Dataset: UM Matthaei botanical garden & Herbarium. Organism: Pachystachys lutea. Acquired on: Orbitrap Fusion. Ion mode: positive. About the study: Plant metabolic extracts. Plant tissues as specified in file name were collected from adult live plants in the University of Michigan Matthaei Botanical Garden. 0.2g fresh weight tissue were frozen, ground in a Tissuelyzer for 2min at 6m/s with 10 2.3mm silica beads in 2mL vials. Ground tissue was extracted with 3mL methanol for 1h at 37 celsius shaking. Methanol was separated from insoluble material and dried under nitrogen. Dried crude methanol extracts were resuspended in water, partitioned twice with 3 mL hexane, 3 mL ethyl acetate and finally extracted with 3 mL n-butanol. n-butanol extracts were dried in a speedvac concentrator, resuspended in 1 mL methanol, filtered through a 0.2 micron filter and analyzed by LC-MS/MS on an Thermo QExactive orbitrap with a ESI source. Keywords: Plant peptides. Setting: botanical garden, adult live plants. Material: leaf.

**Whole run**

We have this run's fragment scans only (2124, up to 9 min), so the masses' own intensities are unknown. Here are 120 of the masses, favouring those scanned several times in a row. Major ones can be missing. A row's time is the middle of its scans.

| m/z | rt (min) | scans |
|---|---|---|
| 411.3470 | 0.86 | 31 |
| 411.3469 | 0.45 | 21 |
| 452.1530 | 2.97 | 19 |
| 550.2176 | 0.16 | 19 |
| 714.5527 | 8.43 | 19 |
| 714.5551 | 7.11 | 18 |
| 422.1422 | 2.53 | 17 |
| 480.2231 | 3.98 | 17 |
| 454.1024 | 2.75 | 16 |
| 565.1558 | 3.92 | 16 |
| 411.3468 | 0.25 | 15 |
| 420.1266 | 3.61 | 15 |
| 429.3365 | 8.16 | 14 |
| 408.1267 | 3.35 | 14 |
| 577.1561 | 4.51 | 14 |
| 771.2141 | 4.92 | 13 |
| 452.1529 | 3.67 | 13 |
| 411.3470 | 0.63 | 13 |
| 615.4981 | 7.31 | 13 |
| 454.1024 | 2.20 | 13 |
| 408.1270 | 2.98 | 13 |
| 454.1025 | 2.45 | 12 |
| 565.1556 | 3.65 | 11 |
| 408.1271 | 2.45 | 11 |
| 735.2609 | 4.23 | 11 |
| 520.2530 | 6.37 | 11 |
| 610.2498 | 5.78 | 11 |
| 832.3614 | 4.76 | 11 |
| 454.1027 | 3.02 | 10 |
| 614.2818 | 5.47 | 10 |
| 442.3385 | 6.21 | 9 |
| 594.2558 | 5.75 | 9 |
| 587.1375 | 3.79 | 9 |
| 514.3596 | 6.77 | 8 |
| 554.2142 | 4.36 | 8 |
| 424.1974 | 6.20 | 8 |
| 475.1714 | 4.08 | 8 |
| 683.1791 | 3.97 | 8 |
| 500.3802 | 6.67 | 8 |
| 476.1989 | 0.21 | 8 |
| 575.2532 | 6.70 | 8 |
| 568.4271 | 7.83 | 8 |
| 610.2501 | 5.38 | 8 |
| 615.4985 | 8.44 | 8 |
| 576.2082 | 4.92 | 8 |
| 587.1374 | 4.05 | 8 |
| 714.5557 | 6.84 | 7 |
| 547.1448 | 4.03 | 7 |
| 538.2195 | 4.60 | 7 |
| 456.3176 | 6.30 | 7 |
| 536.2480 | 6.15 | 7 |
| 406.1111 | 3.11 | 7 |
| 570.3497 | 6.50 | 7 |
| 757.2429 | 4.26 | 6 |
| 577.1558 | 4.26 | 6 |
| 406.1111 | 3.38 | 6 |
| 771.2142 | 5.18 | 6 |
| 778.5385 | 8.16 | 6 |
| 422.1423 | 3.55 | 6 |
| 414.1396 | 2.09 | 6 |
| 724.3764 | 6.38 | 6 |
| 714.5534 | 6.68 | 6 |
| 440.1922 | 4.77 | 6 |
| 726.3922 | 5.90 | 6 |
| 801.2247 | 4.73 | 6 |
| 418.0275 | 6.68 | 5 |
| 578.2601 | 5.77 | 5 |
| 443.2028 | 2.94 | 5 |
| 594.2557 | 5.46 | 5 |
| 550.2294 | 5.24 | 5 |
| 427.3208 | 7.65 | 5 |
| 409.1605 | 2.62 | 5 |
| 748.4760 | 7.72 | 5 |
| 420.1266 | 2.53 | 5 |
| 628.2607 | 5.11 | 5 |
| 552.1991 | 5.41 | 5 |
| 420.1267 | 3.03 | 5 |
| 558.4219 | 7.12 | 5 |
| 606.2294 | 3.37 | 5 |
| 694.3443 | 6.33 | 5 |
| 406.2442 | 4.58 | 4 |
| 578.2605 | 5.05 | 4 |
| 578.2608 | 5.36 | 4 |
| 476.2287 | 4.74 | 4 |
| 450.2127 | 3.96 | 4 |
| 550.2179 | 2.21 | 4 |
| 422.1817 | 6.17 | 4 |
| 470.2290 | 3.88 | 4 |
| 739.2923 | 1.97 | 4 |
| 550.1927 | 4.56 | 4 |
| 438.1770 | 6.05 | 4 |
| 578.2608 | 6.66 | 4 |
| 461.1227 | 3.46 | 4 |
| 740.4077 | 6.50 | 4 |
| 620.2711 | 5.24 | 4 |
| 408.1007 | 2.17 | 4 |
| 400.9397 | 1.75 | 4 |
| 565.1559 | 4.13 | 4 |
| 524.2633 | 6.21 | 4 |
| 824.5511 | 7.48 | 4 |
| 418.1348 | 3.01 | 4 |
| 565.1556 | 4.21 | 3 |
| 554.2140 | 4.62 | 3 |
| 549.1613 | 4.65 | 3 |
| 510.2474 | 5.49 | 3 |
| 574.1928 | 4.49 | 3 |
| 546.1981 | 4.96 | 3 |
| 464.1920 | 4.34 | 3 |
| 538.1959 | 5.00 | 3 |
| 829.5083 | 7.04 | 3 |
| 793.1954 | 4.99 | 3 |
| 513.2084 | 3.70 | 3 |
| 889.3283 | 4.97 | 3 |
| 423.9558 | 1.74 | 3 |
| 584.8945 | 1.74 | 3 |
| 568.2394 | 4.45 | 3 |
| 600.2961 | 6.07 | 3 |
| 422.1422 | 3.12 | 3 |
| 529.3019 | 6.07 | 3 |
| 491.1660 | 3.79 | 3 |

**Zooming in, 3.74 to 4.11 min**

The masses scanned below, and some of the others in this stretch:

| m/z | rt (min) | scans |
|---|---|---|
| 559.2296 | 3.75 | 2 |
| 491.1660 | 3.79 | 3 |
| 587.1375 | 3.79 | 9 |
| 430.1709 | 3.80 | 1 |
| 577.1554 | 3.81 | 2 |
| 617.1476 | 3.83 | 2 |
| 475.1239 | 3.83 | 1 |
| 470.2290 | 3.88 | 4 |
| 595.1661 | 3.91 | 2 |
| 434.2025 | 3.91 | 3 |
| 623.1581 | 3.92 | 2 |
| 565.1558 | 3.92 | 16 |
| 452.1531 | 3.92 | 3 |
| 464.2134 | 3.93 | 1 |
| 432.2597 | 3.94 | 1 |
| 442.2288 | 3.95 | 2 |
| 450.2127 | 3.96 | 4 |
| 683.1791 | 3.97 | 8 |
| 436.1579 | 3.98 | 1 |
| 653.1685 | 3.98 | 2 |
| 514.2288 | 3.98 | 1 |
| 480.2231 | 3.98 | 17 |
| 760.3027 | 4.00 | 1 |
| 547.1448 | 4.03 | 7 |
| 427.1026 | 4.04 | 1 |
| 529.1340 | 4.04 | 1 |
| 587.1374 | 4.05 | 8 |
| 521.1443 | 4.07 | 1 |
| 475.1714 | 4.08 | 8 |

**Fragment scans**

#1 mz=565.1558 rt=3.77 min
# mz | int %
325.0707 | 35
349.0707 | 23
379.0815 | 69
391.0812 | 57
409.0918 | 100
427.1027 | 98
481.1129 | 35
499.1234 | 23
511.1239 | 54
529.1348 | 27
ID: Putatively Isoschaftoside (C26H28O14, [M+H]+): O=c1cc(-c2ccc(O)cc2)oc2c(C3OC(CO)C(O)C(O)C3O)c(O)c(C3OCC(O)C(O)C3O)c(O)c12 Alternative with the same formula: Schaftoside (O=c1cc(-c2ccc(O)cc2)oc2c(C3OCC(O)C(O)C3O)c(O)c(C3OC(CO)C(O)C(O)C3O)c(O)c12). Compound class: Phenylpropanoids and polyketides / Flavonoids.
Annotated peaks: 325.0707 C18H13O6+; 427.1027 C22H19O9+ loss of C4H10O5; 481.1129 C25H21O10+; 499.1234 C25H23O11+; 511.1239 C26H23O11+ loss of 3 H2O; 529.1348 C26H25O12+ loss of 2 H2O

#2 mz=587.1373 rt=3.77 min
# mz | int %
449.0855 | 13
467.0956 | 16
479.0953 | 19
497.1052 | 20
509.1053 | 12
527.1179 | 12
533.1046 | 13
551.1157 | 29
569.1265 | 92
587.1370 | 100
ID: Tentative: Schaftoside (C26H28O14, [M+Na]+), O=c1cc(-c2ccc(O)cc2)oc2c(C3OCC(O)C(O)C3O)c(O)c(C3OC(CO)C(O)C(O)C3O)c(O)c12, or a close isomer. Could also be Isoschaftoside (O=c1cc(-c2ccc(O)cc2)oc2c(C3OC(CO)C(O)C(O)C3O)c(O)c(C3OCC(O)C(O)C3O)c(O)c12).
Annotated peaks: 467.0956 C22H20NaO10+ loss of C4H8O4; 479.0953 C23H20NaO10+ loss of C3H8O4; 497.1052 C23H22NaO11+ loss of C3H6O3; 509.1053 C24H22NaO11+ loss of C2H6O3; 569.1265 C26H26NaO13+ loss of H2O; 587.1370 precursor

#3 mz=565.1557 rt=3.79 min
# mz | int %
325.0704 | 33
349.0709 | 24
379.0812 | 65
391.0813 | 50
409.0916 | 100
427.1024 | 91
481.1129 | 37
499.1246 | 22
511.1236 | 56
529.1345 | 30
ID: Putatively Isoschaftoside (C26H28O14, [M+H]+): O=c1cc(-c2ccc(O)cc2)oc2c(C3OC(CO)C(O)C(O)C3O)c(O)c(C3OCC(O)C(O)C3O)c(O)c12 The spectrum does not separate it from Schaftoside (O=c1cc(-c2ccc(O)cc2)oc2c(C3OCC(O)C(O)C3O)c(O)c(C3OC(CO)C(O)C(O)C3O)c(O)c12).
Annotated peaks: 325.0704 C18H13O6+; 427.1024 C22H19O9+ loss of C4H10O5; 481.1129 C25H21O10+; 499.1246 C25H23O11+; 511.1236 C26H23O11+ loss of 3 H2O; 529.1345 C26H25O12+ loss of 2 H2O

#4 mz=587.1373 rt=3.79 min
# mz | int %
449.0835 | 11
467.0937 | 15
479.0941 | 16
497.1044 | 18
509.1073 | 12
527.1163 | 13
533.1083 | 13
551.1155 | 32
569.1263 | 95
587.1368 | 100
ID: Level 3: C26H28O14 | [M+Na]+ | Schaftoside or isomer | C1(O)C(c2c(O)c(C3OC(CO)C(O)C(O)C3O)c(O)c3c(=O)cc(-c4ccc(O)cc4)oc23)OCC(O)C1O The isomer Isoschaftoside (O=c1cc(-c2ccc(O)cc2)oc2c(C3OC(CO)C(O)C(O)C3O)c(O)c(C3OCC(O)C(O)C3O)c(O)c12) fits about as well.
Annotated peaks: 449.0835 C22H18NaO9+ loss of C4H10O5; 467.0937 C22H20NaO10+ loss of C4H8O4; 479.0941 C23H20NaO10+ loss of C3H8O4; 497.1044 C23H22NaO11+ loss of C3H6O3; 527.1163 C24H24NaO12+ loss of C2H4O2; 569.1263 C26H26NaO13+ loss of H2O; 587.1368 precursor

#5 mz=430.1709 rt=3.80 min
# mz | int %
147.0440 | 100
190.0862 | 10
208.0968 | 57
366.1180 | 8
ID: Tentative composition C19H28NO10+.
Annotated peaks: 147.0440 C9H7O2+; 190.0862 C11H12NO2+; 208.0968 C11H14NO3+; 366.1180 C17H20NO8+

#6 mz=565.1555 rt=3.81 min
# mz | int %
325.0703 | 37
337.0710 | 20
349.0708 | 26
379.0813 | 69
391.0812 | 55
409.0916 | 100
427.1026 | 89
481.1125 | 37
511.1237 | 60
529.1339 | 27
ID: Neutral formula C26H28O14 ([M+H]+); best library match Isoschaftoside, SMILES O=c1cc(-c2ccc(O)cc2)oc2c(C3OC(CO)C(O)C(O)C3O)c(O)c(C3OCC(O)C(O)C3O)c(O)c12. The spectrum does not separate it from Schaftoside (O=c1cc(-c2ccc(O)cc2)oc2c(C3OCC(O)C(O)C3O)c(O)c(C3OC(CO)C(O)C(O)C3O)c(O)c12). Class: Flavonoids.
Annotated peaks: 325.0703 C18H13O6+; 337.0710 C19H13O6+; 427.1026 C22H19O9+ loss of C4H10O5; 481.1125 C25H21O10+; 511.1237 C26H23O11+ loss of 3 H2O; 529.1339 C26H25O12+ loss of 2 H2O

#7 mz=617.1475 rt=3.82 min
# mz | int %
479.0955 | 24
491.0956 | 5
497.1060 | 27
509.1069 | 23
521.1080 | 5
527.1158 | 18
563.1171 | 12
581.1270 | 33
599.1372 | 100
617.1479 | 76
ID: [M+Na]+ of C27H30O15, probably Vicenin 2, O=c1cc(-c2ccc(O)cc2)oc2c(C3OC(CO)C(O)C(O)C3O)c(O)c(C3OC(CO)C(O)C(O)C3O)c(O)c12. Class: Flavonoids.
Annotated peaks: 479.0955 C23H20NaO10+ loss of C4H10O5; 497.1060 C23H22NaO11+ loss of C4H8O4; 527.1158 C24H24NaO12+ loss of C3H6O3; 599.1372 C27H28NaO14+ loss of H2O; 617.1479 precursor
Candidates for C27H30O15 [M+Na]+, with the chance of each: Vicenin 2, O=c1cc(-c2ccc(O)cc2)oc2c(C3OC(CO)C(O)C(O)C3O)c(O)c(C3OC(CO)C(O)C(O)C3O)c(O)c12: 0.83; O=c1c(-c2ccc(O)cc2)coc2c(C3OC(CO)C(O)C(O)C3O)c(O)c(C3OC(CO)C(O)C(O)C3O)c(O)c12: 0.04; other: 0.13

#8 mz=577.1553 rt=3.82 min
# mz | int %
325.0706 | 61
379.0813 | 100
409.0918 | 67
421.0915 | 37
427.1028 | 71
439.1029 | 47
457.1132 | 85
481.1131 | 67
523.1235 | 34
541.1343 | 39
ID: Ion formula C27H29O14+; adduct and structure open.
Annotated peaks: 325.0706 C18H13O6+; 379.0813 C21H15O7+ loss of C6H14O7; 409.0918 C22H17O8+ loss of C5H12O6; 427.1028 C22H19O9+ loss of C5H10O5; 439.1029 C23H19O9+ loss of C4H10O5; 457.1132 C23H21O10+ loss of C4H8O4; 481.1131 C25H21O10+; 523.1235 C27H23O11+ loss of 3 H2O; 541.1343 C27H25O12+ loss of 2 H2O
Candidates for C27H30O15 [M+H-H2O]+, with the chance of each: Vicenin 2, O=c1cc(-c2ccc(O)cc2)oc2c(C3OC(CO)C(O)C(O)C3O)c(O)c(C3OC(CO)C(O)C(O)C3O)c(O)c12: 0.20; O=c1c(-c2ccc(O)cc2)coc2c(C3OC(CO)C(O)C(O)C3O)c(O)c(C3OC(CO)C(O)C(O)C3O)c(O)c12: 0.06; other: 0.74

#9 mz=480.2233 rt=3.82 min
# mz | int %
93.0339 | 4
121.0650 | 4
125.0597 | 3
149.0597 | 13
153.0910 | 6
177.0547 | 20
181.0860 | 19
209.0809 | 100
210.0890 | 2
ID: C24H34NO9+; most likely C24H30O9 as [M+NH4]+. No structure assigned.
Annotated peaks: 93.0339 C6H5O+; 149.0597 C9H9O2+; 153.0910 C9H13O2+; 177.0547 C10H9O3+; 181.0860 C10H13O3+; 209.0809 C11H13O4+

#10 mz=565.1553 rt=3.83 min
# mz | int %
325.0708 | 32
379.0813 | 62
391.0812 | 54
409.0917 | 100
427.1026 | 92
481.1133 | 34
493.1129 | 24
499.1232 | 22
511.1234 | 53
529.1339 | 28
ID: Level 2: Isoschaftoside | C26H28O14 | [M+H]+ | O=c1cc(-c2ccc(O)cc2)oc2c(C3OC(CO)C(O)C(O)C3O)c(O)c(C3OCC(O)C(O)C3O)c(O)c12 Could also be Schaftoside (O=c1cc(-c2ccc(O)cc2)oc2c(C3OCC(O)C(O)C3O)c(O)c(C3OC(CO)C(O)C(O)C3O)c(O)c12).
Annotated peaks: 325.0708 C18H13O6+; 427.1026 C22H19O9+ loss of C4H10O5; 481.1133 C25H21O10+; 493.1129 C26H21O10+; 499.1232 C25H23O11+; 511.1234 C26H23O11+ loss of 3 H2O; 529.1339 C26H25O12+ loss of 2 H2O

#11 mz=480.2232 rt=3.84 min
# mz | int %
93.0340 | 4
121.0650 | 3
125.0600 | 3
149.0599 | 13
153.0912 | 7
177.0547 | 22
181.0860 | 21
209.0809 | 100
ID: C24H34NO9+; most likely C24H30O9 as [M+NH4]+. No structure assigned.
Annotated peaks: 149.0599 C9H9O2+; 153.0912 C9H13O2+; 177.0547 C10H9O3+; 181.0860 C10H13O3+; 209.0809 C11H13O4+

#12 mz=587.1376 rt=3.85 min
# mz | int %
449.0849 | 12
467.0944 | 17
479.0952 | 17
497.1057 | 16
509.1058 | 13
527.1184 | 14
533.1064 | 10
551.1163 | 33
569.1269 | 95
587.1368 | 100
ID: Tentative: Schaftoside (C26H28O14, [M+Na]+), O=c1cc(-c2ccc(O)cc2)oc2c(C3OCC(O)C(O)C3O)c(O)c(C3OC(CO)C(O)C(O)C3O)c(O)c12, or a close isomer. Ambiguous: Isoschaftoside (O=c1cc(-c2ccc(O)cc2)oc2c(C3OC(CO)C(O)C(O)C3O)c(O)c(C3OCC(O)C(O)C3O)c(O)c12) fits too.
Annotated peaks: 449.0849 C22H18NaO9+ loss of C4H10O5; 467.0944 C22H20NaO10+ loss of C4H8O4; 479.0952 C23H20NaO10+ loss of C3H8O4; 497.1057 C23H22NaO11+ loss of C3H6O3; 509.1058 C24H22NaO11+ loss of C2H6O3; 569.1269 C26H26NaO13+ loss of H2O; 587.1368 precursor

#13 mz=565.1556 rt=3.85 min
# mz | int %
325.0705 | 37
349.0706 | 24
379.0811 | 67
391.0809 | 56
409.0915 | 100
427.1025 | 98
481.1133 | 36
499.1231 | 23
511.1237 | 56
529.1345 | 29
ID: C26H28O14, seen as [M+H]+. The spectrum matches Isoschaftoside, O=c1cc(-c2ccc(O)cc2)oc2c(C3OC(CO)C(O)C(O)C3O)c(O)c(C3OCC(O)C(O)C3O)c(O)c12 (MSI level 2). Alternative with the same formula: Schaftoside (O=c1cc(-c2ccc(O)cc2)oc2c(C3OCC(O)C(O)C3O)c(O)c(C3OC(CO)C(O)C(O)C3O)c(O)c12). Belongs to Flavonoids.
Annotated peaks: 325.0705 C18H13O6+; 427.1025 C22H19O9+ loss of C4H10O5; 481.1133 C25H21O10+; 499.1231 C25H23O11+; 511.1237 C26H23O11+ loss of 3 H2O; 529.1345 C26H25O12+ loss of 2 H2O

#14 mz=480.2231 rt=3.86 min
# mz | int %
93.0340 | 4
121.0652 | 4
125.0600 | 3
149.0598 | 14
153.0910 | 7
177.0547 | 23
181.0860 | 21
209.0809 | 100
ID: C24H34NO9+; most likely C24H30O9 as [M+NH4]+. No structure assigned.
Annotated peaks: 93.0340 C6H5O+; 149.0598 C9H9O2+; 153.0910 C9H13O2+; 177.0547 C10H9O3+; 181.0860 C10H13O3+; 209.0809 C11H13O4+

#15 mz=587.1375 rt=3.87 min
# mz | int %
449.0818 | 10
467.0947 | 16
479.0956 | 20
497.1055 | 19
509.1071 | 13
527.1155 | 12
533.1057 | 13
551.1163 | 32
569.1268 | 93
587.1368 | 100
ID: Level 3: C26H28O14 | [M+Na]+ | Schaftoside or isomer | C1(c2c(O)c(C3OC(CO)C(O)C(O)C3O)c(O)c3c(=O)cc(-c4ccc(O)cc4)oc23)OCC(O)C(O)C1O Alternative with the same formula: Isoschaftoside (O=c1cc(-c2ccc(O)cc2)oc2c(C3OC(CO)C(O)C(O)C3O)c(O)c(C3OCC(O)C(O)C3O)c(O)c12).
Annotated peaks: 467.0947 C22H20NaO10+ loss of C4H8O4; 479.0956 C23H20NaO10+ loss of C3H8O4; 497.1055 C23H22NaO11+ loss of C3H6O3; 527.1155 C24H24NaO12+ loss of C2H4O2; 569.1268 C26H26NaO13+ loss of H2O; 587.1368 precursor

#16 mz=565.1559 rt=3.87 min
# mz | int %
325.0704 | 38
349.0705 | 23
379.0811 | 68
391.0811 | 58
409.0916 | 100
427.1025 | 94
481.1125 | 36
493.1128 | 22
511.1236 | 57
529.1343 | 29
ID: Level 2: Isoschaftoside | C26H28O14 | [M+H]+ | O=c1cc(-c2ccc(O)cc2)oc2c(C3OC(CO)C(O)C(O)C3O)c(O)c(C3OCC(O)C(O)C3O)c(O)c12 Ambiguous: Schaftoside (O=c1cc(-c2ccc(O)cc2)oc2c(C3OCC(O)C(O)C3O)c(O)c(C3OC(CO)C(O)C(O)C3O)c(O)c12) fits too. (Flavonoids).
Annotated peaks: 325.0704 C18H13O6+; 427.1025 C22H19O9+ loss of C4H10O5; 481.1125 C25H21O10+; 493.1128 C26H21O10+; 511.1236 C26H23O11+ loss of 3 H2O; 529.1343 C26H25O12+ loss of 2 H2O

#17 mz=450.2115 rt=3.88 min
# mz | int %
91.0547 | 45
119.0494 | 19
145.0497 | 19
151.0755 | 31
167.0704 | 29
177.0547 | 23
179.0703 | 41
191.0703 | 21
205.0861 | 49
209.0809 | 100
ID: Tentative composition C23H32NO8+.
Annotated peaks: 91.0547 C7H7+; 119.0494 C8H7O+; 145.0497 C6H9O4+; 151.0755 C9H11O2+; 167.0704 C9H11O3+; 177.0547 C10H9O3+; 179.0703 C10H11O3+; 191.0703 C11H11O3+; 205.0861 C12H13O3+; 209.0809 C11H13O4+

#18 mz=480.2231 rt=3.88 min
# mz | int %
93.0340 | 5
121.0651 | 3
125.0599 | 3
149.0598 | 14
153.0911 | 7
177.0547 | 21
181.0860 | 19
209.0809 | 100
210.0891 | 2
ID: C24H34NO9+; most likely C24H30O9 as [M+NH4]+. No structure assigned.
Annotated peaks: 93.0340 C6H5O+; 149.0598 C9H9O2+; 153.0911 C9H13O2+; 177.0547 C10H9O3+; 181.0860 C10H13O3+; 209.0809 C11H13O4+

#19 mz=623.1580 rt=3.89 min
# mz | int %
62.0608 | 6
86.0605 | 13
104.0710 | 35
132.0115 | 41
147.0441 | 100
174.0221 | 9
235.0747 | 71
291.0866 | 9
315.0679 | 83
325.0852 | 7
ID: Tentative composition C26H32NaO16+. A better scan would help confirm this.
Annotated peaks: 147.0441 C9H7O2+; 235.0747 C16H11O2+; 291.0866 C15H15O6+; 315.0679 C11H16NaO9+

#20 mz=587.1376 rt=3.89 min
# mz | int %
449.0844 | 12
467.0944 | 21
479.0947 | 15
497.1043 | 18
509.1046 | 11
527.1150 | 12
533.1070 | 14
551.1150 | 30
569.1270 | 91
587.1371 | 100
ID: [M+Na]+ of C26H28O14. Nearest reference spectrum Schaftoside, O=c1cc(-c2ccc(O)cc2)oc2c(C3OCC(O)C(O)C3O)c(O)c(C3OC(CO)C(O)C(O)C3O)c(O)c12; the fit is partial, so an isomer is as likely. Ambiguous: Isoschaftoside (O=c1cc(-c2ccc(O)cc2)oc2c(C3OC(CO)C(O)C(O)C3O)c(O)c(C3OCC(O)C(O)C3O)c(O)c12) fits too.
Annotated peaks: 449.0844 C22H18NaO9+ loss of C4H10O5; 467.0944 C22H20NaO10+ loss of C4H8O4; 479.0947 C23H20NaO10+ loss of C3H8O4; 497.1043 C23H22NaO11+ loss of C3H6O3; 509.1046 C24H22NaO11+ loss of C2H6O3; 527.1150 C24H24NaO12+ loss of C2H4O2; 569.1270 C26H26NaO13+ loss of H2O; 587.1371 precursor

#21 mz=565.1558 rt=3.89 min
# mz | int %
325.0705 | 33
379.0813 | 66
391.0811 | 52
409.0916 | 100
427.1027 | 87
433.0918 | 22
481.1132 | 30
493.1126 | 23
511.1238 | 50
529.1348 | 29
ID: Neutral formula C26H28O14 ([M+H]+); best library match Isoschaftoside, SMILES O=c1cc(-c2ccc(O)cc2)oc2c(C3OC(CO)C(O)C(O)C3O)c(O)c(C3OCC(O)C(O)C3O)c(O)c12. The isomer Schaftoside (O=c1cc(-c2ccc(O)cc2)oc2c(C3OCC(O)C(O)C3O)c(O)c(C3OC(CO)C(O)C(O)C3O)c(O)c12) fits about as well.
Annotated peaks: 325.0705 C18H13O6+; 427.1027 C22H19O9+ loss of C4H10O5; 433.0918 C24H17O8+; 481.1132 C25H21O10+; 493.1126 C26H21O10+; 511.1238 C26H23O11+ loss of 3 H2O; 529.1348 C26H25O12+ loss of 2 H2O

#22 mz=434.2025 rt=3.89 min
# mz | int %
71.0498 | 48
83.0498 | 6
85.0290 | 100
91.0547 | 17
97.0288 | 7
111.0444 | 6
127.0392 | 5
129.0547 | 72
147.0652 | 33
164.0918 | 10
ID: C19H32NO10+; most likely C19H28O10 as [M+NH4]+. No structure assigned. Class: Organooxygen compounds.
Annotated peaks: 71.0498 C4H7O+; 83.0498 C5H7O+; 85.0290 C4H5O2+; 91.0547 C7H7+; 97.0288 C5H5O2+; 111.0444 C6H7O2+; 127.0392 C6H7O3+; 129.0547 C6H9O3+; 147.0652 C6H11O4+; 164.0918 C6H14NO4+
Candidates for C19H28O10 [M+NH4]+, with the chance of each: hydrangeifolin I, CC1OC(OCC2OC(OCc3ccccc3)C(O)C(O)C2O)C(O)C(O)C1O: 0.15; CC1OC(OC2C(OCc3ccccc3)OC(CO)C(O)C2O)C(O)C(O)C1O: 0.12; other: 0.73

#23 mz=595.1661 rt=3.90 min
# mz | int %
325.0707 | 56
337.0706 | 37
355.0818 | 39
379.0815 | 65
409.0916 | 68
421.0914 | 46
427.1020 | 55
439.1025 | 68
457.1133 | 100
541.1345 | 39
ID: C27H30O15, seen as [M+H]+. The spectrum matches Vicenin 2, O=c1cc(-c2ccc(O)cc2)oc2c(C3OC(CO)C(O)C(O)C3O)c(O)c(C3OC(CO)C(O)C(O)C3O)c(O)c12 (MSI level 2). Class: Phenylpropanoids and polyketides > Flavonoids.
Annotated peaks: 325.0707 C18H13O6+; 337.0706 C19H13O6+; 355.0818 C19H15O7+; 427.1020 C22H19O9+ loss of C5H12O6; 457.1133 C23H21O10+ loss of C4H10O5; 541.1345 C27H25O12+ loss of 3 H2O

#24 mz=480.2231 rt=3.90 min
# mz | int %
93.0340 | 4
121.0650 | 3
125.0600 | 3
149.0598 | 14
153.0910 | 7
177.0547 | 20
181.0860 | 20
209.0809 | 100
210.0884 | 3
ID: C24H34NO9+; most likely C24H30O9 as [M+NH4]+. No structure assigned.
Annotated peaks: 93.0340 C6H5O+; 149.0598 C9H9O2+; 153.0910 C9H13O2+; 177.0547 C10H9O3+; 181.0860 C10H13O3+; 209.0809 C11H13O4+

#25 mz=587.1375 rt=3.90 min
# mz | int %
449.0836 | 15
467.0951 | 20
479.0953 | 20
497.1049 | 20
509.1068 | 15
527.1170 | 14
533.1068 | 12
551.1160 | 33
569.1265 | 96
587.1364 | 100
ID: [M+Na]+ of C26H28O14. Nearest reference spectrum Schaftoside, O=c1cc(-c2ccc(O)cc2)oc2c(C3OCC(O)C(O)C3O)c(O)c(C3OC(CO)C(O)C(O)C3O)c(O)c12; the fit is partial, so an isomer is as likely. The spectrum does not separate it from Isoschaftoside (O=c1cc(-c2ccc(O)cc2)oc2c(C3OC(CO)C(O)C(O)C3O)c(O)c(C3OCC(O)C(O)C3O)c(O)c12). Compound class: Phenylpropanoids and polyketides > Flavonoids.
Annotated peaks: 449.0836 C22H18NaO9+ loss of C4H10O5; 467.0951 C22H20NaO10+ loss of C4H8O4; 479.0953 C23H20NaO10+ loss of C3H8O4; 497.1049 C23H22NaO11+ loss of C3H6O3; 527.1170 C24H24NaO12+ loss of C2H4O2; 569.1265 C26H26NaO13+ loss of H2O; 587.1364 precursor

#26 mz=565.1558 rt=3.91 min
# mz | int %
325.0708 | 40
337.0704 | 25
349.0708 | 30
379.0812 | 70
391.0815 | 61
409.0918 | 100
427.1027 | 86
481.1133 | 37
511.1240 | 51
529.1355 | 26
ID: Putatively Isoschaftoside (C26H28O14, [M+H]+): OC1C(c2c(O)c(C3OCC(O)C(O)C3O)c(O)c3c(=O)cc(-c4ccc(O)cc4)oc23)OC(CO)C(O)C1O Ambiguous: Schaftoside (O=c1cc(-c2ccc(O)cc2)oc2c(C3OCC(O)C(O)C3O)c(O)c(C3OC(CO)C(O)C(O)C3O)c(O)c12) fits too. Compound class: Phenylpropanoids and polyketides > Flavonoids.
Annotated peaks: 325.0708 C18H13O6+; 337.0704 C19H13O6+; 427.1027 C22H19O9+ loss of C4H10O5; 481.1133 C25H21O10+; 511.1240 C26H23O11+ loss of 3 H2O; 529.1355 C26H25O12+ loss of 2 H2O

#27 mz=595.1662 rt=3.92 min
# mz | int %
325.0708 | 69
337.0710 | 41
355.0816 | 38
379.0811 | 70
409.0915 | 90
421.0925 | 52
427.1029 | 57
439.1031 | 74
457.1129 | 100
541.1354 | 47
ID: [M+H]+, C27H30O15, O=c1cc(-c2ccc(O)cc2)oc2c(C3OC(CO)C(O)C(O)C3O)c(O)c(C3OC(CO)C(O)C(O)C3O)c(O)c12, Vicenin 2 [level 2].
Annotated peaks: 325.0708 C18H13O6+; 337.0710 C19H13O6+; 355.0816 C19H15O7+; 427.1029 C22H19O9+ loss of C5H12O6; 457.1129 C23H21O10+ loss of C4H10O5; 541.1354 C27H25O12+ loss of 3 H2O

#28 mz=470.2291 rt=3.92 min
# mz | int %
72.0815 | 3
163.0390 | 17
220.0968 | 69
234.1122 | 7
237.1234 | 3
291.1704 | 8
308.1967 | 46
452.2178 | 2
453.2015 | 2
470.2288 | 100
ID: Tentatively NCCCN(CCCCNC(=O)C=Cc1ccc(O)c(O)c1)C(=O)C=Cc1ccc(O)c(O)c1 or a related isomer (C25H31N3O6, [M+H]+).
Annotated peaks: 72.0815 C4H10N+; 163.0390 C9H7O3+; 220.0968 C12H14NO3+; 234.1122 C13H16NO3+; 237.1234 C12H17N2O3+; 291.1704 C16H23N2O3+ loss of C9H9NO3; 308.1967 C16H26N3O3+ loss of C9H6O3; 470.2288 precursor

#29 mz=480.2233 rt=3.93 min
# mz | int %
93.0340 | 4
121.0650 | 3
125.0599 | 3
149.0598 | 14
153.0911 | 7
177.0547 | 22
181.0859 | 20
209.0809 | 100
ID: C24H34NO9+; most likely C24H30O9 as [M+NH4]+. No structure assigned.
Annotated peaks: 93.0340 C6H5O+; 149.0598 C9H9O2+; 153.0911 C9H13O2+; 177.0547 C10H9O3+; 181.0859 C10H13O3+; 209.0809 C11H13O4+

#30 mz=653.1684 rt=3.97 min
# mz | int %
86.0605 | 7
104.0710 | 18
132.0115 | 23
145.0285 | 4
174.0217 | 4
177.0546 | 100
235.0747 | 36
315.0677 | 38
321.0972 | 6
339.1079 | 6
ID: Tentative composition C29H33O17+. A better scan would help confirm this.
Annotated peaks: 177.0546 C10H9O3+; 235.0747 C16H11O2+; 321.0972 C16H17O7+; 339.1079 C16H19O8+
Candidates for C29H32O17 [M+H]+, with the chance of each: CC(=O)OCC1OC(Oc2c(-c3ccc(O)cc3)oc3cc(OC4OC(CO)C(O)C(O)C4O)cc(O)c3c2=O)C(O)C(O)C1O: 0.18; Luteolin 7-(6'''-acetylallosyl-(1->2)-glucoside), CC(=O)OCC1OC(OC2C(Oc3cc(O)c4c(=O)cc(-c5ccc(O)c(O)c5)oc4c3)OC(CO)C(O)C2O)C(O)C(O)C1O: 0.04; other: 0.78

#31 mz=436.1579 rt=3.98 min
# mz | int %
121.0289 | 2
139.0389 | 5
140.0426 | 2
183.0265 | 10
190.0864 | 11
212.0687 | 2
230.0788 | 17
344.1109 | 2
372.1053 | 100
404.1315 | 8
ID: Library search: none. Ranked ion formulas (unconfirmed): C19H27NNaO9+ 0.64. If right, neutral C19H27NO9, [M+Na]+. If C19H27NNaO9+: assigned product ions: 404.1315 C18H23NNaO8+, 230.0788 C11H13NNaO3+, 190.0864 C11H12NO2+, 183.0265 C6H8NaO5+, 139.0389 C7H7O3+.

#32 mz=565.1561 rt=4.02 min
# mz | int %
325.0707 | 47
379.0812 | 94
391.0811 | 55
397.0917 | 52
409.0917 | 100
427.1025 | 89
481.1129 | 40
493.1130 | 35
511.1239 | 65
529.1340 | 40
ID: Ion formula C26H29O14+; adduct and structure open. Class: Flavonoids.
Annotated peaks: 325.0707 C18H13O6+; 397.0917 C21H17O8+ loss of C5H12O6; 427.1025 C22H19O9+ loss of C4H10O5; 481.1129 C25H21O10+; 493.1130 C26H21O10+; 511.1239 C26H23O11+ loss of 3 H2O; 529.1340 C26H25O12+ loss of 2 H2O

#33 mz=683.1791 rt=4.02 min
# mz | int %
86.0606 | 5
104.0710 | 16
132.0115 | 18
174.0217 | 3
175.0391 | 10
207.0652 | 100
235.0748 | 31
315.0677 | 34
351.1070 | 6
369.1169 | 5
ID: Tentative composition C30H35O18+. Another ion of the same compound would help confirm this.
Annotated peaks: 175.0391 C10H7O3+; 207.0652 C11H11O4+; 235.0748 C16H11O2+; 351.1070 C17H19O8+; 369.1169 C17H21O9+

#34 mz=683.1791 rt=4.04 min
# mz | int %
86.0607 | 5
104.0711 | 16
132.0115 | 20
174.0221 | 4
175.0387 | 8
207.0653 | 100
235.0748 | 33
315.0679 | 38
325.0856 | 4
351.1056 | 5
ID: Tentative composition C30H35O18+. Another ion of the same compound would help confirm this.
Annotated peaks: 175.0387 C10H7O3+; 207.0653 C11H11O4+; 235.0748 C16H11O2+

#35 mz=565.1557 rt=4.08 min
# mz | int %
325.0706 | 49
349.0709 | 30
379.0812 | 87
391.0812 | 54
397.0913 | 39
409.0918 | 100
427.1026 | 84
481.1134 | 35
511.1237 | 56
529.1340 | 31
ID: Ion formula C26H29O14+; adduct and structure open.
Annotated peaks: 325.0706 C18H13O6+; 397.0913 C21H17O8+ loss of C5H12O6; 427.1026 C22H19O9+ loss of C4H10O5; 481.1134 C25H21O10+; 511.1237 C26H23O11+ loss of 3 H2O; 529.1340 C26H25O12+ loss of 2 H2O

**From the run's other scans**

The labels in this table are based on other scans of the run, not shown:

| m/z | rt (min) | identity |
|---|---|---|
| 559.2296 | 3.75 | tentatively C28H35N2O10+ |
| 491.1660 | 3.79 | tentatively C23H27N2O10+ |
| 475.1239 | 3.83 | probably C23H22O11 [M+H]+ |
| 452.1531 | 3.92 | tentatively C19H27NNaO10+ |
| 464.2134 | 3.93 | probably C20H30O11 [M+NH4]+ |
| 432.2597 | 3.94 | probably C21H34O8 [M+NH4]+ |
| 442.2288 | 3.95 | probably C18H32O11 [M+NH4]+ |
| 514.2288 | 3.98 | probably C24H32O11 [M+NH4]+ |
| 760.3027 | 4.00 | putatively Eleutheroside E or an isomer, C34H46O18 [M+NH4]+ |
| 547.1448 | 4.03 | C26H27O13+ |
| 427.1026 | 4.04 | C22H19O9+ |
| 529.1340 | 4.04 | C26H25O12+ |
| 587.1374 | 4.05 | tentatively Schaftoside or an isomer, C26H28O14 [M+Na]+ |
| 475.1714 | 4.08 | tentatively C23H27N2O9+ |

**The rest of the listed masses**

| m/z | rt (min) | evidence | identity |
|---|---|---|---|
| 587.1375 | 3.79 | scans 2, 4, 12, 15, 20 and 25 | tentatively Schaftoside or an isomer, C26H28O14 [M+Na]+ |
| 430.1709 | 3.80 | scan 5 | tentatively C19H28NO10+ |
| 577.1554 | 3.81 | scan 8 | C27H29O14+ |
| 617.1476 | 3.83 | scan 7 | likely Vicenin 2, C27H30O15 [M+Na]+ |
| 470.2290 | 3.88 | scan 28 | tentatively NCCCN(CCCCNC(=O)C=Cc1ccc(O)c(O)c1)C(=O)C=Cc1ccc(O)c(O)c1 or an isomer, C25H31N3O6 [M+H]+ |
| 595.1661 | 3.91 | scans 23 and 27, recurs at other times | putatively Vicenin 2, C27H30O15 [M+H]+ (perhaps background, or a peak's tail) |
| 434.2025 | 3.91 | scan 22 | probably C19H28O10 [M+NH4]+ |
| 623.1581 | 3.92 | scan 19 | tentatively C26H32NaO16+ |
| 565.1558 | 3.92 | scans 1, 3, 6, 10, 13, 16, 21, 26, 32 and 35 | putatively Isoschaftoside or an isomer, C26H28O14 [M+H]+ |
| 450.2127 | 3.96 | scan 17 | tentatively C23H32NO8+ |
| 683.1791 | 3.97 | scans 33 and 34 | tentatively C30H35O18+ |
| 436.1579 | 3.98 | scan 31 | not assigned |
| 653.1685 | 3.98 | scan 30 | tentatively C29H33O17+ |
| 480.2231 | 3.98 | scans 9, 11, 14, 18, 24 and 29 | probably C24H30O9 [M+NH4]+ |
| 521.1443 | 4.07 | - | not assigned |